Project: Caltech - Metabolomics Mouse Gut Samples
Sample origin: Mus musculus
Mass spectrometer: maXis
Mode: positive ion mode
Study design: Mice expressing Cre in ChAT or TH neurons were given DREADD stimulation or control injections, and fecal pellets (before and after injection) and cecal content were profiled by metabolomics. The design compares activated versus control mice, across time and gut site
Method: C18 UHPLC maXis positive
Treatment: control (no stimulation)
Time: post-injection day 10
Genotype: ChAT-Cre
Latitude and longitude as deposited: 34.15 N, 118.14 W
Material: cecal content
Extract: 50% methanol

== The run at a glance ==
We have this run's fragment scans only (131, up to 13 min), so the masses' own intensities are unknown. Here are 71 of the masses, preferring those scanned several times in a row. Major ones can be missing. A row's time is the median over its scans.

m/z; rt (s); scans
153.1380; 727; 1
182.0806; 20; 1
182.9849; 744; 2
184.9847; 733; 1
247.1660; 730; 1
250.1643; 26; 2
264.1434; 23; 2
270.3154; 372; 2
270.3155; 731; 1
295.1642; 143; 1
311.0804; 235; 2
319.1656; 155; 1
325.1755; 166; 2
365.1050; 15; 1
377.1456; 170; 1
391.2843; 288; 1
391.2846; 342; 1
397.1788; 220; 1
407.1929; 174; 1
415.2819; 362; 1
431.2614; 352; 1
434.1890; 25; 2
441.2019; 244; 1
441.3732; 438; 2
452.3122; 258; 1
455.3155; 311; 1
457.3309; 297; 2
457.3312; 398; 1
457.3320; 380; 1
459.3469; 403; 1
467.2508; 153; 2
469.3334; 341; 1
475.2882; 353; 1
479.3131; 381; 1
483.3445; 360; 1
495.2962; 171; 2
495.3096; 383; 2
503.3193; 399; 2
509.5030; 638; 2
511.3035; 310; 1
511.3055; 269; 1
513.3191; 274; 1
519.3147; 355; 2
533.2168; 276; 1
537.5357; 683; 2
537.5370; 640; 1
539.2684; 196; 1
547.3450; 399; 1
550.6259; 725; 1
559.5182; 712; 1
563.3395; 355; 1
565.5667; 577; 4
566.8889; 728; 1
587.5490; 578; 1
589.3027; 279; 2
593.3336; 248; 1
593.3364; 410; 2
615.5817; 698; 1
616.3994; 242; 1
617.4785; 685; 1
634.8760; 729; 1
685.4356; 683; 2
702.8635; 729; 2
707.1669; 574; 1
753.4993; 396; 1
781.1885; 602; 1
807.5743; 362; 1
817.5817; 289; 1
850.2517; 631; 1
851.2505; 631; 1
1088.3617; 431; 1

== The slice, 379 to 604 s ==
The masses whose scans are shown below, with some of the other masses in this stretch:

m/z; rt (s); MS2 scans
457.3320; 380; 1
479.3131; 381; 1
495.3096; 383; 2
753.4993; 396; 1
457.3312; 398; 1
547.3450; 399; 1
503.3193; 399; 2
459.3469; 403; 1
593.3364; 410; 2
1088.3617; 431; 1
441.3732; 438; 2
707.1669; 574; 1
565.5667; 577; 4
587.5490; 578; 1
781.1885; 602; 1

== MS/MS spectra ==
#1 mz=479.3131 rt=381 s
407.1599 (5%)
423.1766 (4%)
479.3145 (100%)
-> The ion is C29H44NaO4+. This ion alone may not settle the call.

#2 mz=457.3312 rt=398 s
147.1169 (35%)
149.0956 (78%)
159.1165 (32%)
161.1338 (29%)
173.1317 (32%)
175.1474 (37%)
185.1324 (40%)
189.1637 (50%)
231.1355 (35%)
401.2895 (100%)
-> Ion C29H45O4+, likely [M+H]+ of C29H44O4; structure open.
Possible structures for C29H44O4 [M+H]+ (probability):
- 30-Norhederagenin, C=C1CCC2(C(=O)O)CCC3(C)C(=CCC4C5(C)CCC(O)C(C)(CO)C5CCC43C)C2C1, p=15%
- CC(C)=CCCC1=C2C(CC3(C)C2CC(O)C2C4(C)CCC(O)C(C)C4CCC23C)OC1=O, p=10%
- something else, p=75%
Annotated peaks:
- 147.1169: C11H15+
- 149.0956: C10H13O+
- 159.1165: C12H15+
- 173.1317: C13H17+
- 175.1474: C13H19+
- 185.1324: C14H17+
- 189.1637: C14H21+

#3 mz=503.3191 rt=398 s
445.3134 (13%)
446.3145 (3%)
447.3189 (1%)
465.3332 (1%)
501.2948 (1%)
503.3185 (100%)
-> Tentative composition C24H48NaO9+. A better scan would help confirm this.
Possible structures for C24H48O9 [M+Na]+ (probability):
- CCCCCCCCCCOCCOCCOCCOCCOCCOCCOCC(=O)O, p=29%
- something else, p=71%

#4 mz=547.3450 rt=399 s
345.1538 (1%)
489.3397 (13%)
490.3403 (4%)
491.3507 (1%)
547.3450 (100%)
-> Ion C26H52NaO10+, likely [M+Na]+ of C26H52O10; structure open.
Possible structures for C26H52O10 [M+Na]+ (probability):
- CCCCCCCCCCOCCOCCOCCOCCOCCOCCOCCOCC(=O)O, p=46%
- something else, p=54%

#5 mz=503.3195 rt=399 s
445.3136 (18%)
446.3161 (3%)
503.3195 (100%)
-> Tentative composition C24H48NaO9+.
Possible structures for C24H48O9 [M+Na]+ (probability):
- CCCCCCCCCCOCCOCCOCCOCCOCCOCCOCC(=O)O, p=43%
- something else, p=57%

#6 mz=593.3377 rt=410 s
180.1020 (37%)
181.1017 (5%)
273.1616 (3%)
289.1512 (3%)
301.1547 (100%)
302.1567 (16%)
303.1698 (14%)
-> Formula candidates: C28H54N2O7PS+, score 0.10.

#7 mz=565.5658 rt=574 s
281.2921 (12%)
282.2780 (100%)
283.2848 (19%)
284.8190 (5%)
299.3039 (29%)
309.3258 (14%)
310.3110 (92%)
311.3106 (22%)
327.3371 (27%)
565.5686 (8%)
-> Likely N-[2-(hexadecanoylamino)ethyl]octadecanamide, CCCCCCCCCCCCCCCCCC(=O)NCCNC(=O)CCCCCCCCCCCCCCC or a close isomer (C36H72N2O2, [M+H]+). Class: Fatty Acyls.
Annotated peaks:
- 282.2780: C18H36NO+
- 309.3258: C20H41N2+
- 310.3110: C20H40NO+
- 327.3371: C20H43N2O+
- 565.5686: precursor

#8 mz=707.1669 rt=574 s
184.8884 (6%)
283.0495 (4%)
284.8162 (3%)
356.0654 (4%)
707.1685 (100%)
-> Likely siloxane background ion. A better scan would help confirm this.

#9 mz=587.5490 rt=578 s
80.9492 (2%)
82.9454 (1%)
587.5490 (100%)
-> Elutes with scan 7, and together they fit one molecule, C36H72N2O2, as [M+H]+ there and [M+Na]+ here. The ion is then C36H72N2NaO2+.

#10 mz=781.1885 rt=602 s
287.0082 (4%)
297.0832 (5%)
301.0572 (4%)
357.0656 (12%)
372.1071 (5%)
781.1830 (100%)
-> Likely siloxane background ion. A better scan would help confirm this.

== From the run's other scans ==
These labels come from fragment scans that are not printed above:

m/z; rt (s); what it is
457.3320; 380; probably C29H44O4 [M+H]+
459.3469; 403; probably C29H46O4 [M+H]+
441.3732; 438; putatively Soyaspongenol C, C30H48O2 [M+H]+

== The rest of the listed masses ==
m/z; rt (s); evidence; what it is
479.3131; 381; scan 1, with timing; probably [M+Na]+ of the molecule that gives 457.3320 (C29H44O4)
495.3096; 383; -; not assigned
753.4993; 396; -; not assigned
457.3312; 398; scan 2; probably C29H44O4 [M+H]+
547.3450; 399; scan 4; probably C26H52O10 [M+Na]+
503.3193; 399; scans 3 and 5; tentatively C24H48NaO9+
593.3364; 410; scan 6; not assigned
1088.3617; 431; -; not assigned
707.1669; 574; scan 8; probably a siloxane background ion
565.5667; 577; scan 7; likely N-[2-(hexadecanoylamino)ethyl]octadecanamide or an isomer, C36H72N2O2 [M+H]+, usually a lab contaminant
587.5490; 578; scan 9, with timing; probably [M+Na]+ of the molecule that gives 565.5667 (likely N-[2-(hexadecanoylamino)ethyl]octadecanamide or an isomer), usually a lab contaminant
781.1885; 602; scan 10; probably a siloxane background ion

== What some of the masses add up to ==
- At 380 s, 2 masses probably come from one molecule, C29H44O4: 457.3320 [M+H]+ and 479.3131 [M+Na]+.
- At 577 s, 2 masses probably come from one molecule, likely N-[2-(hexadecanoylamino)ethyl]octadecanamide or an isomer (C36H72N2O2), usually a lab contaminant: 565.5667 [M+H]+ and 587.5490 [M+Na]+.